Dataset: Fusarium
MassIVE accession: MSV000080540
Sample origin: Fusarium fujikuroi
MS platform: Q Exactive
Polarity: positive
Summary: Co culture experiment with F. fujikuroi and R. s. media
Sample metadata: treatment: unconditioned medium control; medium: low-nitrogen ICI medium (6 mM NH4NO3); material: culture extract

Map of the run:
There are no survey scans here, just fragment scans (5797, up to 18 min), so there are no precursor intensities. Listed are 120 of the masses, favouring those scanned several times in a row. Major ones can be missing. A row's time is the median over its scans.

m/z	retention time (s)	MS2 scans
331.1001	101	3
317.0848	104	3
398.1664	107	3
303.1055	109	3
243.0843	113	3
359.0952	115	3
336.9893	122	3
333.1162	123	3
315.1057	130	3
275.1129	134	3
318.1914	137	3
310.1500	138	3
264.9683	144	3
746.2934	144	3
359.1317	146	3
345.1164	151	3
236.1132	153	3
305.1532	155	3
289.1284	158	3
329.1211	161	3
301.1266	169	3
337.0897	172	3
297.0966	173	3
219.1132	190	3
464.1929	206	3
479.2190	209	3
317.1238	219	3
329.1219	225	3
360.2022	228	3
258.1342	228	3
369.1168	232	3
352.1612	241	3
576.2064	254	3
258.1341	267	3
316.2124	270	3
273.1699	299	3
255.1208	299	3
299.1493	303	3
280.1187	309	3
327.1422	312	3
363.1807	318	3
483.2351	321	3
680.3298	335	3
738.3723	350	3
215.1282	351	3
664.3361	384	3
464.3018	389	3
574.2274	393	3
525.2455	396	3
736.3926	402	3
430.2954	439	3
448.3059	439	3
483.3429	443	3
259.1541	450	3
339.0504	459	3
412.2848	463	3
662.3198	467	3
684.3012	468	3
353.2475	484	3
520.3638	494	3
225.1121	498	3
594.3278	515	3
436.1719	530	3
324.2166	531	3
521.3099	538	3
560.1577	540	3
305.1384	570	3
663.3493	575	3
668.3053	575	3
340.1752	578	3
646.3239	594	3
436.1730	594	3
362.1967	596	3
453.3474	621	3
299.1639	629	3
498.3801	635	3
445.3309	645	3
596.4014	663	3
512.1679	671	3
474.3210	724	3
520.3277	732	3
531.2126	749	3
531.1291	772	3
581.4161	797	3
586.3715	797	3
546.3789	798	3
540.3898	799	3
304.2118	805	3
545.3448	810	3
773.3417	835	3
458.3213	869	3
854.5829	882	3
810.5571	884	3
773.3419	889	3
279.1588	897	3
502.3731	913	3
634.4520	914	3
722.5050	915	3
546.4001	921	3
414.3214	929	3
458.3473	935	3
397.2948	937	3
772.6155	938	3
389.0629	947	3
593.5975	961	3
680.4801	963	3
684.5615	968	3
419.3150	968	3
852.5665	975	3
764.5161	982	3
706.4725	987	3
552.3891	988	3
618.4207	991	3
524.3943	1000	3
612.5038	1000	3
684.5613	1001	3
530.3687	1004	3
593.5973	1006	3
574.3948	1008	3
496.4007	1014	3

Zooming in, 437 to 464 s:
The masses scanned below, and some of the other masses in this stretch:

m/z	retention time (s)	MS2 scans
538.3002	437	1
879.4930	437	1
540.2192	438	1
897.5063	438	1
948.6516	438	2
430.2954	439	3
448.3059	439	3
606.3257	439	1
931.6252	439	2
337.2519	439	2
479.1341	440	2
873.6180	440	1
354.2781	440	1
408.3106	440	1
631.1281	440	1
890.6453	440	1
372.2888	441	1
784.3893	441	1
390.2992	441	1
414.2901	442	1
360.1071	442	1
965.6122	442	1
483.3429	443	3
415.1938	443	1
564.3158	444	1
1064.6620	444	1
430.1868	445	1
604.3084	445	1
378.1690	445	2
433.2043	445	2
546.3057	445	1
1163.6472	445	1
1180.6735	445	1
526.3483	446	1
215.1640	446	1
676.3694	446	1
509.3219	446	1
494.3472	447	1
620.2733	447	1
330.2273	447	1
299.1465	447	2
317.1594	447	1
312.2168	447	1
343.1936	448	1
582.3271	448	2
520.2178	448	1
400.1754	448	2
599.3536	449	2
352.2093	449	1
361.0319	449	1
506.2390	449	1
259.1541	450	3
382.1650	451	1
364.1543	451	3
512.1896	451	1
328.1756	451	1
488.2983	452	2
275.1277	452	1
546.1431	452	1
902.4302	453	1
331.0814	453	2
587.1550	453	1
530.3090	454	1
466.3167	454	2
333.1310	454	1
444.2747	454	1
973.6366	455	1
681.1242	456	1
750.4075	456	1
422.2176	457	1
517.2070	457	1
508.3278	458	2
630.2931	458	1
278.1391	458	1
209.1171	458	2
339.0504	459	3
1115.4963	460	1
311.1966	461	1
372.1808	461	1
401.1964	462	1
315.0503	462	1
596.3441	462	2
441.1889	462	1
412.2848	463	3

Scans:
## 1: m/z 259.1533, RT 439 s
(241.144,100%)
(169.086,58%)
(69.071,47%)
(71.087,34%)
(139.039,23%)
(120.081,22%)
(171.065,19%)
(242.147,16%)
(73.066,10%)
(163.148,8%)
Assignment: Best formula C13H22O5 as [M+H]+; not identified further.
Fragment ions:
241.144 C13H21O4+ (H2O lost)
171.065 C8H11O4+ (C5H12O lost)
169.086 C9H13O3+ (C4H10O2 lost)
163.148 C12H19+ (CH4O5 lost)
139.039 C7H7O3+
73.066 C4H9O+ (C9H14O4 lost)
71.087 C5H11+ (C8H12O5 lost)
69.071 C5H9+ (C8H14O5 lost)

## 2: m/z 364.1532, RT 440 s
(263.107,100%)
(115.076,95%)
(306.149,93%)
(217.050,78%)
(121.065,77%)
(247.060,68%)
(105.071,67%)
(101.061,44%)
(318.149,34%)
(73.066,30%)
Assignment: Tentative composition C22H22NO4+. This scan alone may not settle the call. Estimated probability 0.78.
Fragment ions:
318.149 C21H20NO2+ (CH2O2 lost)
306.149 C20H20NO2+ (C2H2O2 lost)
263.107 C18H15O2+ (C4H7NO2 lost)
217.050 C12H9O4+ (C10H13N lost)
121.065 C8H9O+
115.076 C6H11O2+
105.071 C8H9+
101.061 C5H9O2+
73.066 C4H9O+

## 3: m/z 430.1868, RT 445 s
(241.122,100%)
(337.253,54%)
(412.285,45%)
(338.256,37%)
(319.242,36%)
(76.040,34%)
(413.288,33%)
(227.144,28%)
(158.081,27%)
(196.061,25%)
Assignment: Small ions: 76.040 C2H6NO2+.

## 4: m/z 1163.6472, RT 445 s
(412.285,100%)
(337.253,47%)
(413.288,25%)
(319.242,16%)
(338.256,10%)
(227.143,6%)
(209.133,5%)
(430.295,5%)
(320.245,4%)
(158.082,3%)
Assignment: Tentative composition C60H95N2O20+. Another ion of the same compound would help confirm this. Estimated probability 0.72.
Fragment ions:
430.295 C26H40NO4+
412.285 C26H38NO3+
337.253 C24H33O+
319.242 C24H31+
227.143 C16H19O+
209.133 C16H17+

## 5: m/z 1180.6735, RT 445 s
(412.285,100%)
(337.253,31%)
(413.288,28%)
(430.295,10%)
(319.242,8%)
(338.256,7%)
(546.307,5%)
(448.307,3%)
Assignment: Likely formula C30H47NO10 ([2M+NH4]+, ion C60H98N3O20+). Another ion of the same compound would help confirm this. Estimated probability 0.71.
Fragment ions:
412.285 C26H38NO3+
337.253 C24H33O+
319.242 C24H31+

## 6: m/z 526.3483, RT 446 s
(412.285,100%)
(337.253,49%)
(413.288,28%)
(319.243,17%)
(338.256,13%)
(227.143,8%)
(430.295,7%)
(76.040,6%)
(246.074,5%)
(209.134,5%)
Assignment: Formula candidates: C27H48N3O7+ 0.11. Small ions: 76.040 C2H6NO2+.

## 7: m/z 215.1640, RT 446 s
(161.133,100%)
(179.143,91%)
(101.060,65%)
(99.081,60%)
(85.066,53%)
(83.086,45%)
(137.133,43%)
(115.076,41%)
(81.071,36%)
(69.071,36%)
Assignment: Tentative composition C12H23O3+. This spectrum alone may not be enough to confirm it. Estimated probability 0.82.
Fragment ions:
179.143 C12H19O+ (2 H2O lost)
161.133 C12H17+ (3 H2O lost)
137.133 C10H17+ (C2H6O3 lost)
115.076 C6H11O2+ (C6H12O lost)
101.060 C5H9O2+ (C7H14O lost)
99.081 C6H11O+ (C6H12O2 lost)
85.066 C5H9O+ (C7H14O2 lost)
83.086 C6H11+ (C6H12O3 lost)
81.071 C6H9+ (C6H14O3 lost)
69.071 C5H9+ (C7H14O3 lost)

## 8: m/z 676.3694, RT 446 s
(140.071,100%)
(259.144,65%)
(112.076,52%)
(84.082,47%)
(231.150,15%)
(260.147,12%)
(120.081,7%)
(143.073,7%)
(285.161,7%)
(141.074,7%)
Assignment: Small ions: 120.081 C8H10N+, 84.082 C5H10N+.

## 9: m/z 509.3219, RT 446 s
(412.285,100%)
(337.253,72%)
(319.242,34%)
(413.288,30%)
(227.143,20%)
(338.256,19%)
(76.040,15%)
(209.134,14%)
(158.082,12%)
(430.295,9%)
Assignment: Tentative composition C27H45N2O7+. Estimated probability 0.51.
Fragment ions:
430.295 C26H40NO4+ (CH5NO3 lost)
412.285 C26H38NO3+
337.253 C24H33O+
319.242 C24H31+
227.143 C16H19O+
209.134 C16H17+
158.082 C7H12NO3+
76.040 C2H6NO2+

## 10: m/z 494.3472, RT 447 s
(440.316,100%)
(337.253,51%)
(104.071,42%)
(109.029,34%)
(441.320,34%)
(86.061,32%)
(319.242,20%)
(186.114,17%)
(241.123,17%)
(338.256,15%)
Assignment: Likely formula C28H47NO6 ([M+H]+, ion C28H48NO6+). Estimated probability 0.98.
Fragment ions:
440.316 C28H42NO3+ (3 H2O lost)
241.123 C16H17O2+
186.114 C9H16NO3+
109.029 C6H5O2+
104.071 C4H10NO2+
86.061 C4H8NO+

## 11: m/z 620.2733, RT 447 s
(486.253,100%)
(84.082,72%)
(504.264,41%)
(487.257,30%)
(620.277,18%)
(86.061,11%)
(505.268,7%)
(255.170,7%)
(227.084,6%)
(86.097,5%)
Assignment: Small ions: 86.097 C5H12N+, 86.061 C4H8NO+, 84.082 C5H10N+.

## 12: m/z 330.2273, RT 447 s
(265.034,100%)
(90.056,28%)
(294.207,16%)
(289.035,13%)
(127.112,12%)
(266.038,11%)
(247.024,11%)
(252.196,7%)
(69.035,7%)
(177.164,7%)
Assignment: Ion formula C17H32NO5+; adduct and structure open. Some main peaks are unassigned, so the spectrum may be mixed.

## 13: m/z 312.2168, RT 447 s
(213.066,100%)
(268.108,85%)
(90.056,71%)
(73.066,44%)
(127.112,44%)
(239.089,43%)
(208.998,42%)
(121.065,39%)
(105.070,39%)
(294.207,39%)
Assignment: Likely formula C17H29NO4 ([M+H]+, ion C17H30NO4+). Estimated probability 0.87.
Fragment ions:
294.207 C17H28NO3+ (H2O lost)
127.112 C8H15O+ (C9H15NO3 lost)
121.065 C8H9O+ (C9H21NO3 lost)
105.070 C8H9+
90.056 C3H8NO2+
73.066 C4H9O+

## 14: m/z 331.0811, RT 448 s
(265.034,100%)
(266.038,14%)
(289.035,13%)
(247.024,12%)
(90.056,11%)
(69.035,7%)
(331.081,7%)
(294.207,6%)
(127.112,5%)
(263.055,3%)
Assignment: Tentative composition C17H15O7+. Estimated probability 0.79.
Fragment ions:
331.081 precursor
289.035 C14H9O7+ (C3H6 lost)
265.034 C12H9O7+ (C5H6 lost)
247.024 C12H7O6+ (C5H8O lost)
69.035 C4H5O+

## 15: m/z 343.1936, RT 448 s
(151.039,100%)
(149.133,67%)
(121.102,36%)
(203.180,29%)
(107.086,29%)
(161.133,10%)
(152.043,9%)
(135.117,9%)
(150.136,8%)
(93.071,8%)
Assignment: Tentative composition C18H31O4S+. Estimated probability 0.60.
Fragment ions:
203.180 C15H23+ (C3H8O4S lost)
161.133 C12H17+ (C6H14O4S lost)
151.039 C8H7O3+
149.133 C11H17+ (C7H14O4S lost)
135.117 C10H15+
121.102 C9H13+
107.086 C8H11+
93.071 C7H9+

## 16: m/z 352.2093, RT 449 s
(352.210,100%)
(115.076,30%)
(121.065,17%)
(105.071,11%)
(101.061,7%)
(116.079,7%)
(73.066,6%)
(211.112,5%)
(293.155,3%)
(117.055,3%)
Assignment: Likely formula C17H31NO5 ([M+Na]+, ion C17H31NNaO5+). Another ion of the same compound would help confirm this. Estimated probability 0.84.
Fragment ions:
352.210 precursor
211.112 C15H15O+
121.065 C8H9O+
117.055 C5H9O3+
115.076 C6H11O2+
105.071 C8H9+
101.061 C5H9O2+
73.066 C4H9O+

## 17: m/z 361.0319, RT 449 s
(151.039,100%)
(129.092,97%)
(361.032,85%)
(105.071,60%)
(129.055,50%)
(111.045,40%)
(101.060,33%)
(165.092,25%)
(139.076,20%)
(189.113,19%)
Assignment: Small ions: 129.055 C6H9O3+, 105.071 C8H9+, 101.060 C5H9O2+.

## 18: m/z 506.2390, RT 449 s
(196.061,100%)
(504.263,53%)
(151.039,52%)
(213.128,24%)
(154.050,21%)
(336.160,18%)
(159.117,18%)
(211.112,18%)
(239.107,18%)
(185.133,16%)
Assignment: Likely formula C26H35NO9 ([M+H]+, ion C26H36NO9+). Estimated probability 0.94.
Fragment ions:
336.160 C18H24O6+•
239.107 C16H15O2+
213.128 C15H17O+
211.112 C15H15O+
196.061 C9H10NO4+
185.133 C14H17+
159.117 C12H15+
154.050 C7H8NO3+
151.039 C8H7O3+

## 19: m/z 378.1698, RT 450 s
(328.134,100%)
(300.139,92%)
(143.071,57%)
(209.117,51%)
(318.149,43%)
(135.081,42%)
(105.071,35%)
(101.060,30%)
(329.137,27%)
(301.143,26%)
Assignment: Tentative composition C23H24NO4+. Estimated probability 0.82.
Fragment ions:
328.134 C22H18NO2+
318.149 C21H20NO2+ (C2H4O2 lost)
300.139 C21H18NO+ (C2H6O3 lost)
209.117 C12H17O3+ (C11H7NO lost)
143.071 C7H11O3+
135.081 C9H11O+
105.071 C8H9+
101.060 C5H9O2+

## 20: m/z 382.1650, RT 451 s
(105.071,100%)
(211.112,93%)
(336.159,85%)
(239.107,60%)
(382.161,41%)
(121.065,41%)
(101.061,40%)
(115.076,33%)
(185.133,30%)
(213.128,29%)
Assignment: Tentative composition C22H24NO5+. Estimated probability 0.82.
Fragment ions:
336.159 C21H22NO3+ (CH2O2 lost)
239.107 C16H15O2+ (C6H9NO3 lost)
213.128 C15H17O+ (C7H7NO4 lost)
211.112 C15H15O+ (C7H9NO4 lost)
185.133 C14H17+ (C8H7NO5 lost)
121.065 C8H9O+
115.076 C6H11O2+
105.071 C8H9+
101.061 C5H9O2+

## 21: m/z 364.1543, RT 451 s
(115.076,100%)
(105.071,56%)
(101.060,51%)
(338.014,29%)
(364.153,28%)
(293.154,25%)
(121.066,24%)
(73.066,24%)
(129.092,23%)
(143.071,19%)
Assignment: Tentative composition C22H22NO4+. Estimated probability 0.90.
Fragment ions:
364.153 precursor
293.154 C20H21O2+ (C2HNO2 lost)
143.071 C7H11O3+
129.092 C7H13O2+
121.066 C8H9O+
115.076 C6H11O2+
105.071 C8H9+
101.060 C5H9O2+
73.066 C4H9O+

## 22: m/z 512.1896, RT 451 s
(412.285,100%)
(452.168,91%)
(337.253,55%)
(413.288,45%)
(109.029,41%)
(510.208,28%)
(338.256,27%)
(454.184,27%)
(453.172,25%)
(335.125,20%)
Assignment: Tentative composition C27H30NO9+. Another ion of the same compound would help confirm this. Some main peaks are unassigned, so the spectrum may be mixed.

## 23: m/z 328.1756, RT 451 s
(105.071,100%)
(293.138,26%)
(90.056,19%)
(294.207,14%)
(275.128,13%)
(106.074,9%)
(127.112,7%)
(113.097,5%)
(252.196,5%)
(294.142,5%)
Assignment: Tentative composition C16H26NO6+. Estimated probability 0.65.
Fragment ions:
293.138 C16H21O5+ (H2O + NH3 lost)
275.128 C16H19O4+ (2 H2O + NH3 lost)
127.112 C8H15O+
113.097 C7H13O+
105.071 C8H9+

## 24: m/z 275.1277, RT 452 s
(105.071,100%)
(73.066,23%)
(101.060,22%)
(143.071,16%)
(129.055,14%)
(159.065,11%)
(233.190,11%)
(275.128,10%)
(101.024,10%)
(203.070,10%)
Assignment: Ion formula C16H19O4+; adduct and structure open. Estimated probability 0.96.
Fragment ions:
275.128 precursor
203.070 C12H11O3+ (C4H8O lost)
159.065 C7H11O4+ (C9H8 lost)
143.071 C7H11O3+ (C9H8O lost)
129.055 C6H9O3+ (C10H10O lost)
105.071 C8H9+ (C8H10O4 lost)
101.060 C5H9O2+ (C11H10O2 lost)
101.024 C4H5O3+ (C12H14O lost)
73.066 C4H9O+

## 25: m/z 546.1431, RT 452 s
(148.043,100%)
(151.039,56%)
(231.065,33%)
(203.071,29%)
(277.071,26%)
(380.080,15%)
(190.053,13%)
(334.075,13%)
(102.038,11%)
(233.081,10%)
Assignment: Tentative composition C26H28NO10S+. Estimated probability 0.61.
Fragment ions:
334.075 C16H16NO5S+
277.071 C14H13O6+
233.081 C13H13O4+
231.065 C13H11O4+
203.071 C12H11O3+
190.053 C7H12NO3S+
151.039 C8H7O3+
148.043 C5H10NO2S+
102.038 C4H8NS+

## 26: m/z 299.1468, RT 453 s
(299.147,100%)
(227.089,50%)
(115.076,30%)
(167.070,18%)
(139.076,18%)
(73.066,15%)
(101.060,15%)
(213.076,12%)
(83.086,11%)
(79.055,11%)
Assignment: Small ions: 101.060 C5H9O2+, 83.086 C6H11+, 79.055 C6H7+, 73.066 C4H9O+.

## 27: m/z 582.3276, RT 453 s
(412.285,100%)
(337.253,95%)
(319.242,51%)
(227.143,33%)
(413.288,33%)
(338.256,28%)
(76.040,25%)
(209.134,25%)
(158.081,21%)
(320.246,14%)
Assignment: Appears at about the same time as scan 5, and together they fit one molecule, C30H47NO10, as [2M+NH4]+ there and [M+H]+ here. From this scan alone: Formula candidates: C30H48NO10+ 0.64. Assuming C30H48NO10+: peaks explained: 412.285 C26H38NO3+, 337.253 C24H33O+, 319.242 C24H31+, 227.143 C16H19O+, 209.134 C16H17+, 158.081 C7H12NO3+.

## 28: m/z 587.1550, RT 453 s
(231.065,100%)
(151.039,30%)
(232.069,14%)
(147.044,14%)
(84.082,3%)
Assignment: Formula candidates: C24H31N2O13S+ 0.21.

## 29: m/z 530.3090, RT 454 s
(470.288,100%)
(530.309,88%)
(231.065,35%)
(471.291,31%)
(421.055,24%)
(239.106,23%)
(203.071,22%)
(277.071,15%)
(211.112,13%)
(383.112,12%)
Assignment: Likely formula C28H45NO7 ([M+Na]+, ion C28H45NNaO7+). Estimated probability 0.96. Class: Steroids and steroid derivatives.
Fragment ions:
530.309 precursor
470.288 C26H41NNaO5+ (C2H4O2 lost)
231.065 C13H11O4+
211.112 C15H15O+
203.071 C12H11O3+

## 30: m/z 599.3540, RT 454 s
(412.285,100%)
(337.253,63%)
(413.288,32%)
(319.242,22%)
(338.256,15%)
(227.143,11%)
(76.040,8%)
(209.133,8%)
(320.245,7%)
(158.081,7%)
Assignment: Appears at about the same time as scan 5, and the two masses fit one molecule, C30H47NO10, as [2M+NH4]+ there and [M+NH4]+ here. So this ion is probably C30H51N2O10+.
Fragment ions:
412.285 C23H40O6+•
319.242 C24H31+
227.143 C16H19O+
209.133 C16H17+
158.081 C7H12NO3+
76.040 C2H6NO2+

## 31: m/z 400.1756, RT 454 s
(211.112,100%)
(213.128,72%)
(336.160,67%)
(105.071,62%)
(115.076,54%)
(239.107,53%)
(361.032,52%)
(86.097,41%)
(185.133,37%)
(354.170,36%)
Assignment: Likely formula C22H25NO6 ([M+H]+, ion C22H26NO6+). Estimated probability 0.74.
Fragment ions:
354.170 C21H24NO4+ (CH2O2 lost)
336.160 C21H22NO3+ (CH2O2 + H2O lost)
239.107 C16H15O2+ (C6H11NO4 lost)
213.128 C15H17O+ (C7H9NO5 lost)
211.112 C15H15O+ (C7H11NO5 lost)
185.133 C14H17+
115.076 C6H11O2+
105.071 C8H9+
86.097 C5H12N+

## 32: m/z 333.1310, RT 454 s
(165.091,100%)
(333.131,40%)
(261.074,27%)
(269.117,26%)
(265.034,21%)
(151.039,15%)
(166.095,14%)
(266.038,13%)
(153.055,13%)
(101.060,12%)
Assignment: Likely formula C16H22O6 ([M+Na]+, ion C16H22NaO6+). Estimated probability 0.83.
Fragment ions:
333.131 precursor
261.074 C12H14NaO5+ (C4H8O lost)
165.091 C10H13O2+ (C6H9NaO4 lost)
153.055 C8H9O3+ (C8H13NaO3 lost)
151.039 C8H7O3+ (C8H15NaO3 lost)
101.060 C5H9O2+

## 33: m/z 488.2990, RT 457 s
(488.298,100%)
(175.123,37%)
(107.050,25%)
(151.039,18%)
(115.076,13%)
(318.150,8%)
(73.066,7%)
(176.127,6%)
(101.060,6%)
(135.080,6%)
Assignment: Ion formula C26H43NNaO6+; adduct and structure open. Estimated probability 0.94. Class: Steroids and steroid derivatives. Another ion of the same compound would help confirm this.
Fragment ions:
488.298 precursor
151.039 C8H7O3+
135.080 C9H11O+
115.076 C6H11O2+
107.050 C7H7O+
101.060 C5H9O2+
73.066 C4H9O+

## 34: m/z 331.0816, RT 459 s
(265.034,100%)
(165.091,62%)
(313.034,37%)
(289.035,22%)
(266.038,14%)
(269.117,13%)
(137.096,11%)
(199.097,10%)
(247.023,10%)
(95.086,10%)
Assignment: Tentative composition C17H15O7+. This scan alone may not settle the call.

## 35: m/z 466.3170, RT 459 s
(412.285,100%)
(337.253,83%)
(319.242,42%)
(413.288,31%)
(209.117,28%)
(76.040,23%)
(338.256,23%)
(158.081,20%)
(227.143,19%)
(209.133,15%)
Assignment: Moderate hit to glycocholic acid, CC(CCC(=O)NCC(=O)O)C1CCC2C3C(O)CC4CC(O)CCC4(C)C3CC(O)C12C; C26H43NO6 as [M+H]+. The formula is firmer than the structure.
Fragment ions:
412.285 C26H38NO3+ (3 H2O lost)
337.253 C24H33O+
319.242 C24H31+
227.143 C16H19O+
209.133 C16H17+
158.081 C7H12NO3+
76.040 C2H6NO2+

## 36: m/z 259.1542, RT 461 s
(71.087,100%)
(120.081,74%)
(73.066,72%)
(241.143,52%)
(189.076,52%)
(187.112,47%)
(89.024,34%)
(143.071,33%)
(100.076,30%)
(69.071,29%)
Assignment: Formula candidates: C14H19N4O+ 0.10. Losses from the precursor: H2O to 241.143. Small ions: 120.081 C8H10N+, 100.076 C5H10NO+, 89.024 C3H5O3+, 73.066 C4H9O+, 71.087 C5H11+, 69.071 C5H9+.

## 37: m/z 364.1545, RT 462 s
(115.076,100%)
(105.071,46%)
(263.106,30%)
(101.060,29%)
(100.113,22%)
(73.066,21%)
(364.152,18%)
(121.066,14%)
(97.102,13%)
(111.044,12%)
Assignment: Tentative composition C22H22NO4+. Estimated probability 0.90.
Fragment ions:
364.152 precursor
263.106 C18H15O2+ (C4H7NO2 lost)
121.066 C8H9O+
115.076 C6H11O2+
111.044 C6H7O2+
105.071 C8H9+
101.060 C5H9O2+
100.113 C6H14N+
97.102 C7H13+
73.066 C4H9O+

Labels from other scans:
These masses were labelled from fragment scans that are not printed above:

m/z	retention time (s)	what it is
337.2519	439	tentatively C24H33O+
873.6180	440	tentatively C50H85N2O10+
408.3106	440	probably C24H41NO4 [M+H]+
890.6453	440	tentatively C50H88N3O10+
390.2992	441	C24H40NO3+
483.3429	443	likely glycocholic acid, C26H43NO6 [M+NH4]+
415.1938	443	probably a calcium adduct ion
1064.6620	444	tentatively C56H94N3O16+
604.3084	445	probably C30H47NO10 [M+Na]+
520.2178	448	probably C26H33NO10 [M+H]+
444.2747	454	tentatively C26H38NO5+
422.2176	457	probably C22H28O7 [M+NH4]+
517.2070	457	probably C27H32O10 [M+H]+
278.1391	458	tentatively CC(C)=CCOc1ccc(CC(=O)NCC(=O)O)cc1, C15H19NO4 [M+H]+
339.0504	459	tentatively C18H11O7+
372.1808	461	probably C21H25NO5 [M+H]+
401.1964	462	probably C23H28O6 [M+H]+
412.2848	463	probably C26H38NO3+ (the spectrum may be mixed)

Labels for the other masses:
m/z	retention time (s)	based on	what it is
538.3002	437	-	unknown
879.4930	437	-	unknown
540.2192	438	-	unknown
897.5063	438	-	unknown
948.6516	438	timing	probably [2M+NH4]+ of the molecule that gives 483.3429 (likely glycocholic acid)
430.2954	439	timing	probably [M+H-2H2O]+ of the molecule that gives 483.3429 (likely glycocholic acid)
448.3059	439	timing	probably [M+H-H2O]+ of the molecule that gives 483.3429 (likely glycocholic acid)
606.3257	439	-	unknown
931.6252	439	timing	probably [2M+H]+ of the molecule that gives 483.3429 (likely glycocholic acid)
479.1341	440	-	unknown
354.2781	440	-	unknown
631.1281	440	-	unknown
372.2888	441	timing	probably [M+H-2H2O]+ of the molecule that gives 408.3106 (C24H41NO4)
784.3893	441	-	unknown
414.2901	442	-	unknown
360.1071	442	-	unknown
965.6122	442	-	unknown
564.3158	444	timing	probably [M+H-H2O]+ of the molecule that gives 1180.6735 (C30H47NO10)
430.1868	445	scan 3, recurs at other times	unknown (perhaps background, or a peak's tail)
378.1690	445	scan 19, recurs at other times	tentatively C23H24NO4+ (perhaps background, or a peak's tail)
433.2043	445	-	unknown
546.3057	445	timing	probably [M+H-2H2O]+ of the molecule that gives 1180.6735 (C30H47NO10)
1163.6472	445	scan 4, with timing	probably [2M+H]+ of the molecule that gives 1180.6735 (C30H47NO10)
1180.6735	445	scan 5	probably C30H47NO10 [2M+NH4]+
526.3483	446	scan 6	unknown
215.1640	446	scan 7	tentatively C12H23O3+
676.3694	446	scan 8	unknown
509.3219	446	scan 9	tentatively C27H45N2O7+
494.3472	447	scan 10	probably C28H47NO6 [M+H]+
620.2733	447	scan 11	unknown
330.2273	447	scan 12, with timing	probably [M+H]+ of the molecule that gives 352.2093 (C17H31NO5)
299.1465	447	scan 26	unknown
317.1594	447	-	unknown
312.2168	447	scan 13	probably C17H29NO4 [M+H]+
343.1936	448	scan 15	tentatively C18H31O4S+
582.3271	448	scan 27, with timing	probably [M+H]+ of the molecule that gives 604.3084 (C30H47NO10)
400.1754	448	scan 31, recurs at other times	probably C22H25NO6 [M+H]+ (perhaps background, or a peak's tail)
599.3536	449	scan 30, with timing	probably [M+NH4]+ of the molecule that gives 604.3084 (C30H47NO10)
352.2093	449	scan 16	probably C17H31NO5 [M+Na]+
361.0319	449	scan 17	unknown
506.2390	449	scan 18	probably C26H35NO9 [M+H]+
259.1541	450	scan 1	probably C13H22O5 [M+H]+
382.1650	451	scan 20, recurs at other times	tentatively C22H24NO5+ (perhaps background, or a peak's tail)
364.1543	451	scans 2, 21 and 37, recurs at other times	tentatively C22H22NO4+ (perhaps background, or a peak's tail)
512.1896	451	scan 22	tentatively C27H30NO9+ (the spectrum may be mixed)
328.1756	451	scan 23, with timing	probably [M+NH4]+ of the molecule that gives 333.1310 (C16H22O6)
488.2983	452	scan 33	probably C26H43NNaO6+
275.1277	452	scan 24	C16H19O4+
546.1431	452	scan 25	tentatively C26H28NO10S+
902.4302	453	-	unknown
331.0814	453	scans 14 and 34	tentatively C17H15O7+
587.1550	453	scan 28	unknown
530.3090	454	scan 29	probably C28H45NO7 [M+Na]+
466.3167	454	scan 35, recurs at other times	tentatively glycocholic acid or an isomer, C26H43NO6 [M+H]+ (perhaps background, or a peak's tail)
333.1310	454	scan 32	probably C16H22O6 [M+Na]+
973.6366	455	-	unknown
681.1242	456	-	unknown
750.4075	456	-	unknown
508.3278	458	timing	probably [M+H]+ of the molecule that gives 530.3090 (C28H45NO7)
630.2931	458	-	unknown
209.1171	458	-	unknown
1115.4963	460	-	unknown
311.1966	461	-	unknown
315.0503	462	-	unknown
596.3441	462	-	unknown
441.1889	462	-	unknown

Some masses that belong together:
- At 440 s, 2 masses probably come from one molecule, C24H41NO4: 408.3106 [M+H]+ and 372.2888 [M+H-2H2O]+.
- At 443 s, 5 masses probably come from one molecule, likely glycocholic acid (C26H43NO6): 483.3429 [M+NH4]+, 448.3059 [M+H-H2O]+, 430.2954 [M+H-2H2O]+, 931.6252 [2M+H]+ and 948.6516 [2M+NH4]+.
- At 445 s, 3 masses probably come from one molecule, C30H47NO10: 604.3084 [M+Na]+, 582.3271 [M+H]+ and 599.3536 [M+NH4]+.
- At 445 s, 4 masses probably come from one molecule, C30H47NO10: 1180.6735 [2M+NH4]+, 564.3158 [M+H-H2O]+, 546.3057 [M+H-2H2O]+ and 1163.6472 [2M+H]+.
- At 449 s, 2 masses probably come from one molecule, C17H31NO5: 352.2093 [M+Na]+ and 330.2273 [M+H]+.
- At 454 s, 2 masses probably come from one molecule, C28H45NO7: 530.3090 [M+Na]+ and 508.3278 [M+H]+.
- At 454 s, 2 masses probably come from one molecule, C16H22O6: 333.1310 [M+Na]+ and 328.1756 [M+NH4]+.